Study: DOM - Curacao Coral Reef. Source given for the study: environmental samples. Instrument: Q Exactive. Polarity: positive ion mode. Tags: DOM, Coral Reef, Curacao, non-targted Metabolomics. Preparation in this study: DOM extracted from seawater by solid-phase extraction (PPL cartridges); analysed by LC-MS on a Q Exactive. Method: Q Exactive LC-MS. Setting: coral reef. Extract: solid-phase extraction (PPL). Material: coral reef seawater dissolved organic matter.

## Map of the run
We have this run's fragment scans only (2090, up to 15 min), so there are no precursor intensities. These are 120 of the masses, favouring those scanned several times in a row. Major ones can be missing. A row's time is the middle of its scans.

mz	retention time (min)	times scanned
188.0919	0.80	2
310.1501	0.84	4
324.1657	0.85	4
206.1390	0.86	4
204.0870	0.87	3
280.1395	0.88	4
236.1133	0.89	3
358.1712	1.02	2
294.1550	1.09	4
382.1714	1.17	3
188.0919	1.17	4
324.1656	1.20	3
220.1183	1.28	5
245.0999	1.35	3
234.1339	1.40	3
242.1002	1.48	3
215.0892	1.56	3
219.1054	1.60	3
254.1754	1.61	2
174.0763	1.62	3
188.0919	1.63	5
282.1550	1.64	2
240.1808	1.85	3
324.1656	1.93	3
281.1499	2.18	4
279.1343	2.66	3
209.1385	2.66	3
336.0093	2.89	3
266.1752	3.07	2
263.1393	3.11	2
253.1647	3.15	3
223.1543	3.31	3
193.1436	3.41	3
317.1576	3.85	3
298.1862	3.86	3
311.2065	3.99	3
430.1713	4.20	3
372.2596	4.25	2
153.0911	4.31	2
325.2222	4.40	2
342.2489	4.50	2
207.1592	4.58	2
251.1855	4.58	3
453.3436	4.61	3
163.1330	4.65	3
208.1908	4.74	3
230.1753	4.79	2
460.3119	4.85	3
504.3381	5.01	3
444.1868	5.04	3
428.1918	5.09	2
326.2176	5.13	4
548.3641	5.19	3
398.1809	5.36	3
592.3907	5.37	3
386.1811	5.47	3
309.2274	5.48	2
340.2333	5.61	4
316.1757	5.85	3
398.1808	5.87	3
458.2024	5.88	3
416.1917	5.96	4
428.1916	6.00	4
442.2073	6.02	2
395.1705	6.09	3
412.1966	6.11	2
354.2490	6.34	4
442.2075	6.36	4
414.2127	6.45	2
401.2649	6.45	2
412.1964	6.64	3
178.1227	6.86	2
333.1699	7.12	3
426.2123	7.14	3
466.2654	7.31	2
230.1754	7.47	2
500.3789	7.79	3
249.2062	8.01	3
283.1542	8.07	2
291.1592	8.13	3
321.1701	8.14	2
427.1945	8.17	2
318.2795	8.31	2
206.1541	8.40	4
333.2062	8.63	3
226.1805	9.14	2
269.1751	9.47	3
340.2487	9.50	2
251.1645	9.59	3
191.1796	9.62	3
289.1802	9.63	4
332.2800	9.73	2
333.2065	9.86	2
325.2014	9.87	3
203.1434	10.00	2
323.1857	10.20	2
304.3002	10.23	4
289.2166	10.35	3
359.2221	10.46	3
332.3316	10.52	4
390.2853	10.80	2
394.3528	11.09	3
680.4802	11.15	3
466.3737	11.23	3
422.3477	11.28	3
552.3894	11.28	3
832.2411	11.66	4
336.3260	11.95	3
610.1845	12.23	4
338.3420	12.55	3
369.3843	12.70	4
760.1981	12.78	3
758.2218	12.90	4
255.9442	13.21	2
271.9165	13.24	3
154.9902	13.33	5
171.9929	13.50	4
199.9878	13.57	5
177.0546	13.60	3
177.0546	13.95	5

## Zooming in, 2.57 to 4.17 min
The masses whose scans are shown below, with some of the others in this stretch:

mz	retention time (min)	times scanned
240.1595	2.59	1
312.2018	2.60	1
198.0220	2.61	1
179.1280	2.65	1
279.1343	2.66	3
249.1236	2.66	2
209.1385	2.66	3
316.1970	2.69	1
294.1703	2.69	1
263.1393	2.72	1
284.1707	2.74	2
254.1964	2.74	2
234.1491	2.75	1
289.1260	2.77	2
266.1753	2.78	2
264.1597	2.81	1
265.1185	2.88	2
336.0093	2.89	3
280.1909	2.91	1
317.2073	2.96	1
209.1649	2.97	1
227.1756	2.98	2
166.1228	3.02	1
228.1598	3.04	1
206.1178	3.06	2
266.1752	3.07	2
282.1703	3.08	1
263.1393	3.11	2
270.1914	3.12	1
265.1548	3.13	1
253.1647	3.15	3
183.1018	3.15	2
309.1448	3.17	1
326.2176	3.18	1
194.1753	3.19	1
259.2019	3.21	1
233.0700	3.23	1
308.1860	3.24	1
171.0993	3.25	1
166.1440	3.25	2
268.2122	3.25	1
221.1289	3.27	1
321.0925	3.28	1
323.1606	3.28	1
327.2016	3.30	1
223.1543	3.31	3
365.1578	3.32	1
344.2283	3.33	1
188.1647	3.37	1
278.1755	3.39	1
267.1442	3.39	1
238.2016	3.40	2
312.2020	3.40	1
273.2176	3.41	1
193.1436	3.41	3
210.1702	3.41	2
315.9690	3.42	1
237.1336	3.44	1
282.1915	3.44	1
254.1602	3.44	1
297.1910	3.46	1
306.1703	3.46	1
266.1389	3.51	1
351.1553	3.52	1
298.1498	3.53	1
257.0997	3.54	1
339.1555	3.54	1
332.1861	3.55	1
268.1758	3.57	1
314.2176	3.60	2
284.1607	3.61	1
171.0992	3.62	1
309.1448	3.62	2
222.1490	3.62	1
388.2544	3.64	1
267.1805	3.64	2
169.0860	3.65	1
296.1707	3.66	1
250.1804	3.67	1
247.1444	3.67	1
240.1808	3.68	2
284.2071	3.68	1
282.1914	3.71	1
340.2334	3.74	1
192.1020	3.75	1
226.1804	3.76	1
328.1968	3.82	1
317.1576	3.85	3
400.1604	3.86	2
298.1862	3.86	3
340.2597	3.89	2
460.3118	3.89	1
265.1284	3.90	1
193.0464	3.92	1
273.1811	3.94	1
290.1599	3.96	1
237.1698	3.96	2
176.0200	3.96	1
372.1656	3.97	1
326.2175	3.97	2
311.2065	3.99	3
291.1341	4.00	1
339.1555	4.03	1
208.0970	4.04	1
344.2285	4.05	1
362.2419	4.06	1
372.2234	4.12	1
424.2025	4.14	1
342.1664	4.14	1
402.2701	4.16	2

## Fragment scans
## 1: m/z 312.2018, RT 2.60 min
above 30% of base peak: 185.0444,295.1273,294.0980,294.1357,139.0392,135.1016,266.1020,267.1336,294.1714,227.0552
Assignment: Tentative composition C13H30NO7+. This spectrum alone may not be enough to confirm it.

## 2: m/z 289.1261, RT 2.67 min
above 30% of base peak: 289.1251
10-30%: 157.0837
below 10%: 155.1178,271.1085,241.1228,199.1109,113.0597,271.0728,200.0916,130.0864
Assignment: Tentative composition C11H22NaO7+. This ion alone may not settle the call. Confidence 0.74.
Fragment ions: 113.0597 C6H9O2+; 157.0837 C6H14NaO3+; 289.1251 C11H22NaO7+ (precursor)

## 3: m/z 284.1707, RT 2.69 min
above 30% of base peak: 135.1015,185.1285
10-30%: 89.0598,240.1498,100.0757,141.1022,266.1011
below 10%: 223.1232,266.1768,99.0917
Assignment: Tentative composition C11H26NO7+. Confidence 0.54.
Fragment ions: 89.0598 C4H9O2+; 100.0757 C5H10NO+; 135.1015 C6H15O3+

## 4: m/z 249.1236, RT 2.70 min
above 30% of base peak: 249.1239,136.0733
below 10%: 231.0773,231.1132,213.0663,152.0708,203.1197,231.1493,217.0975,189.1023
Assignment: Tentative composition C13H17N2O3+.

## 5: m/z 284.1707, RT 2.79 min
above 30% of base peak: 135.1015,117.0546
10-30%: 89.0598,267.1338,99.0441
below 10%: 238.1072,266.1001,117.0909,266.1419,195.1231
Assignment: Tentative composition C11H26NO7+. Confidence 0.58.
Fragment ions: 89.0598 C4H9O2+; 99.0441 C5H7O2+; 117.0546 C5H9O3+; 117.0909 C6H13O2+; 135.1015 C6H15O3+; 195.1231 C8H19O5+ loss of C3H7NO2

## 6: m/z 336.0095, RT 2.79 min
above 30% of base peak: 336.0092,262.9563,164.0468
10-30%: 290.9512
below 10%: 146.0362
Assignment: Precursor loses C2H7N to 290.9512. Ranked ion formulas (unconfirmed): C8H12NNaO10P+ 0.41; C15H11ClNO4S+ 0.10. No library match.

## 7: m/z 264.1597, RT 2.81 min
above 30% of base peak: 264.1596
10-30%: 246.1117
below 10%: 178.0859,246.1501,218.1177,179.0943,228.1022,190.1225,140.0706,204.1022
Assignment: The ion is C15H22NO3+. Confidence 0.91.
Fragment ions: 140.0706 C7H10NO2+; 178.0859 C10H12NO2+ loss of C5H10O; 179.0943 C10H13NO2+•; 190.1225 C12H16NO+ loss of C3H6O2; 204.1022 C12H14NO2+ loss of C3H8O; 218.1177 C13H16NO2+ loss of C2H6O; 264.1596 C15H22NO3+ (precursor)

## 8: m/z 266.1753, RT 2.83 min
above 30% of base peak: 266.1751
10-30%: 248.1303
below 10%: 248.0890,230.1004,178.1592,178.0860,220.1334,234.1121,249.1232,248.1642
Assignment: Tentative composition C15H24NO3+.

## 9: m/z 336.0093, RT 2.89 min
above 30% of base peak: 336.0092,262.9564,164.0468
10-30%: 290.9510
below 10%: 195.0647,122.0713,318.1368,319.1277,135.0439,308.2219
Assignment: Precursor loses C2H7N to 290.9510. Low-mass fragments fit 122.0713 C6H8N3+. Ranked ion formulas (unconfirmed): C15H11ClNO4S+ 0.11. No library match.

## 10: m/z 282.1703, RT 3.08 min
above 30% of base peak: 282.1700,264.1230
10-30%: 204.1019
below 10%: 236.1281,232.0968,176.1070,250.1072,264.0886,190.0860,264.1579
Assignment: Likely formula C15H23NO4 ([M+H]+, ion C15H24NO4+).

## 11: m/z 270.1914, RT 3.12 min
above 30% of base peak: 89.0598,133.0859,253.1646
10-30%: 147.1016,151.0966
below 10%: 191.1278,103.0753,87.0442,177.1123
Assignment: [M+NH4]+ of C11H24O6: 2,5,8,11,14-Pentaoxahexadecan-16-ol, COCCOCCOCCOCCOCCO. Confidence 0.92.
Fragment ions: 87.0442 C4H7O2+; 89.0598 C4H9O2+; 103.0753 C5H11O2+ from *CCOCCOC; 133.0859 C6H13O3+; 147.1016 C7H15O3+ from *CCOCCOCCOC; 151.0966 C6H15O4+ from *OCCOCCOCCO; 191.1278 C9H19O4+ from *CCOCCOCCOCCOC; 253.1646 C11H25O6+ loss of NH3
Structure candidates for C11H24O6 [M+NH4]+, most likely first: 2,5,8,11,14-Pentaoxahexadecan-16-ol, COCCOCCOCCOCCOCCO 0.92; not listed 0.08

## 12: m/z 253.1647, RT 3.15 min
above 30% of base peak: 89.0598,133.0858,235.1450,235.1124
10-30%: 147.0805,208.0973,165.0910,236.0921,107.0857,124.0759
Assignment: Comes out with scan 11, and together they fit one molecule, C11H24O6, as [M+NH4]+ there and [M+H]+ here. Without that clue: Low-mass fragments fit 133.0858 C6H13O3+, 124.0759 C7H10NO+, 89.0598 C4H9O2+. Commonly read as 133.0858 (polyethylene glycol unit), 89.0598 (polyethylene glycol unit), though other structures fit. Formula: undetermined. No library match.

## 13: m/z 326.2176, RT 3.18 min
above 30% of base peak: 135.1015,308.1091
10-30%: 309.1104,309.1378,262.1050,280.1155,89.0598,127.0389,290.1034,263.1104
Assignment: Tentative composition C14H32NO7+. This ion alone may not settle the call.

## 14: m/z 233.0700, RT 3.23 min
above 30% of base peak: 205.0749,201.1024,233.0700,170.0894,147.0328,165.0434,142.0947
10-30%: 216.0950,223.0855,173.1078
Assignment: Precursor loses CO to 205.0749. Formula: undetermined. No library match.

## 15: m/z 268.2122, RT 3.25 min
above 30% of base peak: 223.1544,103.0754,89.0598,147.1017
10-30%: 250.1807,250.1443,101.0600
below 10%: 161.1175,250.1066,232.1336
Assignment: Likely formula C12H26O5 ([M+NH4]+, ion C12H30NO5+). Confidence 0.86. Class: Organooxygen compounds.
Fragment ions: 89.0598 C4H9O2+; 101.0600 C5H9O2+; 103.0754 C5H11O2+; 147.1017 C7H15O3+; 223.1544 C10H23O5+ loss of C2H7N

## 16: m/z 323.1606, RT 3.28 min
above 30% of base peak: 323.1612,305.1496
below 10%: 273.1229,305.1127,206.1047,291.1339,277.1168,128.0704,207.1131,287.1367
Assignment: Tentative composition C16H23N2O5+. Confidence 0.89.
Fragment ions: 128.0704 C6H10NO2+; 206.1047 C11H14N2O2+•; 207.1131 C11H15N2O2+; 273.1229 C15H17N2O3+; 291.1339 C15H19N2O4+ loss of CH4O; 305.1496 C16H21N2O4+ loss of H2O; 323.1612 C16H23N2O5+ (precursor)

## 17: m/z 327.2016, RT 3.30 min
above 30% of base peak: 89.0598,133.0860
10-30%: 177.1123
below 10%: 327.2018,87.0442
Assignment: The ion is C14H31O8+. Confidence 1.00.
Fragment ions: 89.0598 C4H9O2+; 133.0860 C6H13O3+; 177.1123 C8H17O4+; 327.2018 C14H31O8+ (precursor)

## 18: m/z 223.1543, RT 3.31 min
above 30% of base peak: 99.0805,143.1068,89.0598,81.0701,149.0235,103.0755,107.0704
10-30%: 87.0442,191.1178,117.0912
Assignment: Ranked ion formulas (unconfirmed): C10H23O5+ 0.70. Top candidate: [M+H]+ of C10H22O5. Assuming C10H23O5+: assigned product ions: 143.1068 C8H15O2+, 117.0912 C6H13O2+, 107.0704 C4H11O3+, 103.0755 C5H11O2+, 99.0805 C6H11O+, 89.0598 C4H9O2+, 87.0442 C4H7O2+, 81.0701 C6H9+. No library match.

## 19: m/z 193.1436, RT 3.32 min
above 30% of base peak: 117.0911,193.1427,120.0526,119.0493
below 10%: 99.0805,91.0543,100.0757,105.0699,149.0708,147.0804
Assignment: Likely formula C9H20O4 ([M+H]+, ion C9H21O4+).

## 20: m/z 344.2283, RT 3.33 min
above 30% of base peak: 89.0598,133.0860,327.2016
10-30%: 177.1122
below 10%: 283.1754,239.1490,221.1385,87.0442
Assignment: [M+NH4]+ of C14H30O8: heptaethylene glycol, OCCOCCOCCOCCOCCOCCOCCO. Confidence 0.96.
Fragment ions: 89.0598 C4H9O2+ from *CCOCCO; 133.0860 C6H13O3+ from *CCOCCOCCO; 177.1122 C8H17O4+ from *CCOCCOCCOCCO; 327.2016 C14H31O8+ loss of NH3
Structure candidates for C14H30O8 [M+NH4]+, most likely first: heptaethylene glycol, OCCOCCOCCOCCOCCOCCOCCO 0.96; not listed 0.04

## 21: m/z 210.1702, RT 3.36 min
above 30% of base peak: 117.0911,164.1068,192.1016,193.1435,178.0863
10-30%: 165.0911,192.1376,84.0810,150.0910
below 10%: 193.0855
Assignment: Comes out with scan 19, and the two masses fit one molecule, C9H20O4, as [M+H]+ there and [M+NH4]+ here. So this ion is probably C9H24NO4+.

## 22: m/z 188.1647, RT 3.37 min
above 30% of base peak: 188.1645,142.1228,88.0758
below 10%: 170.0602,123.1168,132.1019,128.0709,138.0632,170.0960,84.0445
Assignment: Likely formula C10H21NO2 ([M+H]+, ion C10H22NO2+). Confidence 0.77.
Fragment ions: 88.0758 C4H10NO+; 123.1168 C9H15+; 132.1019 C6H14NO2+ loss of C4H8; 142.1228 C8H16NO+ loss of C2H6O; 188.1645 C10H22NO2+ (precursor)

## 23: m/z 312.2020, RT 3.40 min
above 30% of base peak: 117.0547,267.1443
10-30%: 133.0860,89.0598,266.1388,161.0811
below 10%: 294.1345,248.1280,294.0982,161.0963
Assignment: Likely formula C13H26O7 ([M+NH4]+, ion C13H30NO7+). Confidence 0.74.
Fragment ions: 89.0598 C4H9O2+; 117.0547 C5H9O3+; 133.0860 C6H13O3+; 161.0811 C7H13O4+; 161.0963 C11H13O+; 267.1443 C11H23O7+ loss of C2H7N

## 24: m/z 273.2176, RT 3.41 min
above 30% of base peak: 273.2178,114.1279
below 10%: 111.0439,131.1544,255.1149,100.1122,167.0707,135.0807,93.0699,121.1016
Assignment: Low-mass fragments fit 131.1544 C7H19N2+, 121.1016 C9H13+, 114.1279 C7H16N+, 100.1122 C6H14N+, 93.0699 C7H9+. Ranked ion formulas (unconfirmed): C14H29N2O3+ 0.45. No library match.

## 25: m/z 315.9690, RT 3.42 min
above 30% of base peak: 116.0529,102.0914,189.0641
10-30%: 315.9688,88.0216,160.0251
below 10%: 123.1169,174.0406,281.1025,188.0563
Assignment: Low-mass fragments fit 102.0914 C5H12NO+. Formula: undetermined. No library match.

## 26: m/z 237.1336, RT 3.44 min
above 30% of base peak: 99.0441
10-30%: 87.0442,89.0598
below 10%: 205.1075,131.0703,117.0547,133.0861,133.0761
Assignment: The ion is C10H21O6+. Confidence 1.00. Class: Carboxylic acids and derivatives.
Fragment ions: 87.0442 C4H7O2+; 89.0598 C4H9O2+; 99.0441 C5H7O2+; 117.0547 C5H9O3+; 131.0703 C6H11O3+; 133.0861 C6H13O3+; 205.1075 C9H17O5+ loss of CH4O

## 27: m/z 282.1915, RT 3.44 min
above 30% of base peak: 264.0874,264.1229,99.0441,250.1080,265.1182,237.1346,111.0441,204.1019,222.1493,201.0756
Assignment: The ion is C12H28NO6+. This scan alone may not settle the call.

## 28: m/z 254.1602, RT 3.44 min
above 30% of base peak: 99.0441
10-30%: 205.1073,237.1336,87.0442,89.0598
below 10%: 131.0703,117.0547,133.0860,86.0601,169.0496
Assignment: Likely formula C10H20O6 ([M+NH4]+, ion C10H24NO6+). Confidence 0.97.
Fragment ions: 87.0442 C4H7O2+; 89.0598 C4H9O2+; 99.0441 C5H7O2+; 117.0547 C5H9O3+; 131.0703 C6H11O3+; 133.0860 C6H13O3+; 205.1073 C9H17O5+; 237.1336 C10H21O6+ loss of NH3
Structure candidates for C10H20O6 [M+NH4]+, most likely first: methyl 3-[2-[2-(2-hydroxyethoxy)ethoxy]ethoxy]propanoate, COC(=O)CCOCCOCCOCCO 0.21; COCCOC(=O)CCOCCOCCO (in silico) 0.03; not listed 0.76

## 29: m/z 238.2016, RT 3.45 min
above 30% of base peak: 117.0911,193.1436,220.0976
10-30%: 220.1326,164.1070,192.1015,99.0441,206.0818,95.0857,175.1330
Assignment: Likely formula C11H24O4 ([M+NH4]+, ion C11H28NO4+). Confidence 0.84.
Fragment ions: 95.0857 C7H11+; 99.0441 C5H7O2+; 117.0911 C6H13O2+; 175.1330 C9H19O3+; 193.1436 C9H21O4+ loss of C2H7N

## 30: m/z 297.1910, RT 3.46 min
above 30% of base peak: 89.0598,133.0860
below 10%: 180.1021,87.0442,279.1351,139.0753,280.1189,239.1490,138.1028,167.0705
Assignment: Likely formula C13H28O7 ([M+H]+, ion C13H29O7+). Confidence 0.97.
Fragment ions: 87.0442 C4H7O2+; 89.0598 C4H9O2+; 133.0860 C6H13O3+; 139.0753 C8H11O2+; 239.1490 C10H23O6+ loss of C3H6O

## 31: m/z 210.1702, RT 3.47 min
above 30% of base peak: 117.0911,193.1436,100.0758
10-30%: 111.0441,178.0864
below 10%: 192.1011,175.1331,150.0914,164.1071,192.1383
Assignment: Appears at about the same time as scan 19, and the two masses fit one molecule, C9H20O4, as [M+H]+ there and [M+NH4]+ here. That would make the ion C9H24NO4+.
Fragment ions: 117.0911 C6H13O2+; 175.1331 C9H19O3+ loss of H2O + NH3; 193.1436 C9H21O4+ loss of NH3

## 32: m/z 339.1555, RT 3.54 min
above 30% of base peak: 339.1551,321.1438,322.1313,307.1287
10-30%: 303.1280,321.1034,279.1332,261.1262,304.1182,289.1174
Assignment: Precursor loses H2O to 321.1438, CH4O to 307.1287, H2O + NH3 to 304.1182, C2H4O2 to 279.1332. Formula: undetermined. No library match.

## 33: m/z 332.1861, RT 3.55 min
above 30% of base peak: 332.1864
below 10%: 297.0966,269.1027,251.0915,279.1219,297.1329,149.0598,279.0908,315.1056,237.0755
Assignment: Formula: undetermined. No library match.

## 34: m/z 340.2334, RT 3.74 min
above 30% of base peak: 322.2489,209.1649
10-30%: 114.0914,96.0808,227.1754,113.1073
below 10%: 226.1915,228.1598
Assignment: Tentative composition C15H34NO7+. This ion alone may not settle the call. Much of the strong signal is not assigned to this ion.

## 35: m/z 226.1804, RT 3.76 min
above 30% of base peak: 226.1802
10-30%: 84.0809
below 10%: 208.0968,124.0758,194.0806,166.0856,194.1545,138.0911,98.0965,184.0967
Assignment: Likely formula C13H23NO2 ([M+H]+, ion C13H24NO2+). Confidence 0.87.
Fragment ions: 84.0809 C5H10N+; 98.0965 C6H12N+; 124.0758 C7H10NO+; 138.0911 C8H12NO+ loss of C5H12O; 194.1545 C12H20NO+ loss of CH4O; 226.1802 C13H24NO2+ (precursor)

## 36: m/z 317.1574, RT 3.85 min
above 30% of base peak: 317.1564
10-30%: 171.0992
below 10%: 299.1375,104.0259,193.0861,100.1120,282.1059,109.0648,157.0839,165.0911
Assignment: Likely formula C13H26O7 ([M+Na]+, ion C13H26NaO7+). This ion alone may not settle the call. Confidence 0.89.
Fragment ions: 104.0259 C7H4O+•; 109.0648 C7H9O+; 157.0839 C6H14NaO3+; 165.0911 C10H13O2+; 171.0992 C7H16NaO3+; 193.0861 C11H13O3+; 317.1564 C13H26NaO7+ (precursor)

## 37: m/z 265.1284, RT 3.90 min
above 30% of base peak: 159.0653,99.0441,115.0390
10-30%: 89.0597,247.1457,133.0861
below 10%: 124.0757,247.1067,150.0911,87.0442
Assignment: Tentatively COC(=O)CCC(=O)OCCOCCOCCO (C11H20O7, [M+H]+). Confidence 0.52.
Fragment ions: 87.0442 C4H7O2+; 89.0597 C4H9O2+; 99.0441 C5H7O2+; 115.0390 C5H7O3+; 133.0861 C6H13O3+; 159.0653 C7H11O4+
Structure candidates for C11H20O7 [M+H]+, most likely first: COC(=O)CCC(=O)OCCOCCOCCO 0.52; 5-[2-[2-(2-hydroxyethoxy)ethoxy]ethoxy]-5-oxopentanoic acid, O=C(O)CCCC(=O)OCCOCCOCCO 0.06; not listed 0.42

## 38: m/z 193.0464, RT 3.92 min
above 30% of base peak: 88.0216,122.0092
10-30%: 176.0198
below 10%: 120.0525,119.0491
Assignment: Likely (3-amino-3-oxopropyl) N,N-dimethylcarbamodithioate, CN(C)C(=S)SCCC(N)=O (C6H12N2OS2, [M+H]+). Confidence 0.72.
Fragment ions: 88.0216 C3H6NS+; 122.0092 C3H8NS2+ loss of C3H5NO; 176.0198 C6H10NOS2+ loss of NH3
Structure candidates for C6H12N2OS2 [M+H]+, most likely first: (3-amino-3-oxopropyl) N,N-dimethylcarbamodithioate, CN(C)C(=S)SCCC(N)=O 0.72; not listed 0.28

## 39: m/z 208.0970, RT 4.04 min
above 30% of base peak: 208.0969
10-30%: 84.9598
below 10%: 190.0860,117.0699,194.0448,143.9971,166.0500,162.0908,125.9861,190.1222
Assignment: The ion is C11H14NO3+.

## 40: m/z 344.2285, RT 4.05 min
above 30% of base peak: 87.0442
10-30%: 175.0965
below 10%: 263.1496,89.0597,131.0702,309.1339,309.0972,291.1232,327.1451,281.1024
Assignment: Tentatively heptaethylene glycol, OCCOCCOCCOCCOCCOCCOCCO (C14H30O8, [M+NH4]+). Confidence 0.51.
Fragment ions: 87.0442 C4H7O2+; 89.0597 C4H9O2+; 131.0702 C6H11O3+; 175.0965 C8H15O4+; 263.1496 C12H23O6+
Structure candidates for C14H30O8 [M+NH4]+, most likely first: heptaethylene glycol, OCCOCCOCCOCCOCCOCCOCCO 0.51; not listed 0.49

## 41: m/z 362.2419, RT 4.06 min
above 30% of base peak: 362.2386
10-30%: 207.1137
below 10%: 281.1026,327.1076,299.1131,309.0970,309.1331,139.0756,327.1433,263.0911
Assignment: Low-mass fragments fit 139.0756 C8H11O2+. Formula: undetermined. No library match.

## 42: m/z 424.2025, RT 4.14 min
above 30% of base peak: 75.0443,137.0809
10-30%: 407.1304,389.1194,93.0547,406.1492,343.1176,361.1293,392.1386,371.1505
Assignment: Tentative composition C14H34NO13+. Confidence 0.87.
Fragment ions: 75.0443 C3H7O2+; 93.0547 C3H9O3+; 137.0809 C5H13O4+

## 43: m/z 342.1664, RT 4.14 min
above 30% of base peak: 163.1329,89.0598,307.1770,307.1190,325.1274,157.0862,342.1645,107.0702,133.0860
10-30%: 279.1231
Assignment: Low-mass fragments fit 163.1329 C8H19O3+, 157.0862 C8H13O3+, 133.0860 C6H13O3+, 107.0702 C4H11O3+, 89.0598 C4H9O2+. Commonly read as 133.0860 (polyethylene glycol unit), 89.0598 (polyethylene glycol unit), though other structures fit. Formula: undetermined. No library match.

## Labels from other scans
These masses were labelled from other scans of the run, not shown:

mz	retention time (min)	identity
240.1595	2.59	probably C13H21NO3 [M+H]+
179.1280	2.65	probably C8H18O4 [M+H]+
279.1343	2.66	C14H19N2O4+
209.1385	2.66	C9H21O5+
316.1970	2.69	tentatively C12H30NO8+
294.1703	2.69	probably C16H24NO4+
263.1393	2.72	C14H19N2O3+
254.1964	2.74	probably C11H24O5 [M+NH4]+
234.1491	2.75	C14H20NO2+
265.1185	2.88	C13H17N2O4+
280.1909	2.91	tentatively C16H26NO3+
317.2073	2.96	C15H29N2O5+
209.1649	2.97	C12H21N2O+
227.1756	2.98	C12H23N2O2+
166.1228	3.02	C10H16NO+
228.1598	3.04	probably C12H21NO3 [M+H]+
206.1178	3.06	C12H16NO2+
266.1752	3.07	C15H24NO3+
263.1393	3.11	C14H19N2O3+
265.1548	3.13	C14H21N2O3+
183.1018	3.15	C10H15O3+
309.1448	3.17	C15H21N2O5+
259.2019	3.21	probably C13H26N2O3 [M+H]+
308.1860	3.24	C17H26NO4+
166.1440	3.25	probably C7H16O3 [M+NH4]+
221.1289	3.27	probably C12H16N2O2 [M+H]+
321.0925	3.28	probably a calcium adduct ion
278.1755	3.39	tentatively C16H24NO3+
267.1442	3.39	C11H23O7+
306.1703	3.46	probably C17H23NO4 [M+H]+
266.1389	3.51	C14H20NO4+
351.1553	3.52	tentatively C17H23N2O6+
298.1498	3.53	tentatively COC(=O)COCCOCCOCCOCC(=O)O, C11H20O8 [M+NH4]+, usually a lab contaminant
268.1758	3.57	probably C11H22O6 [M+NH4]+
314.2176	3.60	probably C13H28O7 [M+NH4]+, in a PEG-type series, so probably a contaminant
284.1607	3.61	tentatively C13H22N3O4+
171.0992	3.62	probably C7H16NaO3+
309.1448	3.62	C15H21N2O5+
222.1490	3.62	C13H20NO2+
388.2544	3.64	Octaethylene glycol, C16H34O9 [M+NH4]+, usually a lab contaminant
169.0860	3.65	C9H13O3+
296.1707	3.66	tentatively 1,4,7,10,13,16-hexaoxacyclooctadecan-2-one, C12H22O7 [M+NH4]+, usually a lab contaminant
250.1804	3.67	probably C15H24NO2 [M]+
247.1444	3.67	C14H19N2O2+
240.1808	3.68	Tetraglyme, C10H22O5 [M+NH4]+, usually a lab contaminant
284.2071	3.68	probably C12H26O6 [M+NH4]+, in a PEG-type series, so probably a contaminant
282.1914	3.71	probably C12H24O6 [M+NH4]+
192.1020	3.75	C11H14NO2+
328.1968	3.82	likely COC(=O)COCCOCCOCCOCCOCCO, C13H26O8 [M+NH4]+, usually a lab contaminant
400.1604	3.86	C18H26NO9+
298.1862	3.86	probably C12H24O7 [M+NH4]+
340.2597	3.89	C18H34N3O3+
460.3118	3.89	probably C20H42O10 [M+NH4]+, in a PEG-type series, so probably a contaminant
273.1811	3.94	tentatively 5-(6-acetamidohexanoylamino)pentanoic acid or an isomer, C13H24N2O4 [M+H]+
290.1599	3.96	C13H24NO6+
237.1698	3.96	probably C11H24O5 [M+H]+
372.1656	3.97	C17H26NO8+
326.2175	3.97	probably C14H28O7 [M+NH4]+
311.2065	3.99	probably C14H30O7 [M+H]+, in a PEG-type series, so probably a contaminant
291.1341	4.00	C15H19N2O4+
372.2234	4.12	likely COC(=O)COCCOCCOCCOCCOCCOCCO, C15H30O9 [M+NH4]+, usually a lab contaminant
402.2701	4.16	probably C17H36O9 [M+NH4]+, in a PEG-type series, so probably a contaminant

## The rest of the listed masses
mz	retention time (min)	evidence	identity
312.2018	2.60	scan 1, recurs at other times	tentatively C13H30NO7+ (perhaps background, or a peak's tail)
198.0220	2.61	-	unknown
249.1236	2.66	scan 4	tentatively C13H17N2O3+
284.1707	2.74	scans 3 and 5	tentatively C11H26NO7+
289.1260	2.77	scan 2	tentatively C11H22NaO7+
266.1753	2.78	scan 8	tentatively C15H24NO3+
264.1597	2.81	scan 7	C15H22NO3+
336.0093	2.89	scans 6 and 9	unknown
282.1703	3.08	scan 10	probably C15H23NO4 [M+H]+
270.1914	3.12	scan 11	2,5,8,11,14-Pentaoxahexadecan-16-ol, C11H24O6 [M+NH4]+, usually a lab contaminant
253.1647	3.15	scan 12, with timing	probably [M+H]+ of the molecule that gives 270.1914 (2,5,8,11,14-Pentaoxahexadecan-16-ol), usually a lab contaminant
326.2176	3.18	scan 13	tentatively C14H32NO7+
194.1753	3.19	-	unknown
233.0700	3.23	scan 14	unknown
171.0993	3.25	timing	probably [M+Na]+ of the molecule that gives 166.1440 (C7H16O3)
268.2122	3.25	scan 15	probably C12H26O5 [M+NH4]+
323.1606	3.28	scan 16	tentatively C16H23N2O5+
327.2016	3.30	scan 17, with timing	probably [M+H]+ of the molecule that gives 344.2283 (heptaethylene glycol), usually a lab contaminant
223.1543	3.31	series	probably an ethoxylated polymer, in a series 44.026 Da apart in neutral mass
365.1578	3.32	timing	probably [M+K]+ of the molecule that gives 344.2283 (heptaethylene glycol), usually a lab contaminant
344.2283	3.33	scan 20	heptaethylene glycol, C14H30O8 [M+NH4]+, usually a lab contaminant
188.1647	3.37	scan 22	probably C10H21NO2 [M+H]+
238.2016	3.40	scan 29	probably C11H24O4 [M+NH4]+
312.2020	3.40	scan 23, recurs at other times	probably C13H26O7 [M+NH4]+ (perhaps background, or a peak's tail)
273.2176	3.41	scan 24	unknown
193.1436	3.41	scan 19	probably C9H20O4 [M+H]+
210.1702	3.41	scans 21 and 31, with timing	probably [M+NH4]+ of the molecule that gives 193.1436 (C9H20O4)
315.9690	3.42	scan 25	unknown
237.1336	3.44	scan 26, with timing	probably [M+H]+ of the molecule that gives 254.1602 (C10H20O6)
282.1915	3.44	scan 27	probably C12H28NO6+
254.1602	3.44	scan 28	probably C10H20O6 [M+NH4]+
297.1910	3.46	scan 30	probably C13H28O7 [M+H]+
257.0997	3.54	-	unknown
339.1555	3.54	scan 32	unknown
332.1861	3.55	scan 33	unknown
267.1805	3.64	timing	probably [M+H]+ of the molecule that gives 284.2071 (C12H26O6), in a PEG-type series, so probably a contaminant
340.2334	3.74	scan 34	tentatively C15H34NO7+ (the spectrum may be mixed)
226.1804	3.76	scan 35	probably C13H23NO2 [M+H]+
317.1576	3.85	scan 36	probably C13H26O7 [M+Na]+
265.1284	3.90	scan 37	tentatively COC(=O)CCC(=O)OCCOCCOCCO, C11H20O7 [M+H]+, usually a lab contaminant
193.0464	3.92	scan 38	likely (3-amino-3-oxopropyl) N,N-dimethylcarbamodithioate, C6H12N2OS2 [M+H]+, usually a lab contaminant
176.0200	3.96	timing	probably [M+H-NH3]+ of the molecule that gives 193.0464 (C6H12N2OS2), usually a lab contaminant
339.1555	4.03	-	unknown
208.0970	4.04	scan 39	probably C11H14NO3+
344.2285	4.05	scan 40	tentatively heptaethylene glycol, C14H30O8 [M+NH4]+, usually a lab contaminant
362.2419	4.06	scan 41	unknown
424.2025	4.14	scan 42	tentatively C14H34NO13+
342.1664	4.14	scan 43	unknown

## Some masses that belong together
- At 3.12 min, 2 masses probably come from one molecule, 2,5,8,11,14-Pentaoxahexadecan-16-ol (C11H24O6), usually a lab contaminant: 270.1914 [M+NH4]+ and 253.1647 [M+H]+.
- At 3.25 min, 2 masses probably come from one molecule, C7H16O3: 166.1440 [M+NH4]+ and 171.0993 [M+Na]+.
- At 3.33 min, 3 masses probably come from one molecule, heptaethylene glycol (C14H30O8), usually a lab contaminant: 344.2283 [M+NH4]+, 327.2016 [M+H]+ and 365.1578 [M+K]+.
- At 3.41 min, 2 masses probably come from one molecule, C9H20O4: 193.1436 [M+H]+ and 210.1702 [M+NH4]+.
- At 3.44 min, 2 masses probably come from one molecule, C10H20O6: 254.1602 [M+NH4]+ and 237.1336 [M+H]+.
- At 3.68 min, 2 masses probably come from one molecule, C12H26O6, in a PEG-type series, so probably a contaminant: 284.2071 [M+NH4]+ and 267.1805 [M+H]+.
- At 3.92 min, 2 masses probably come from one molecule, likely (3-amino-3-oxopropyl) N,N-dimethylcarbamodithioate (C6H12N2OS2), usually a lab contaminant: 193.0464 [M+H]+ and 176.0200 [M+H-NH3]+.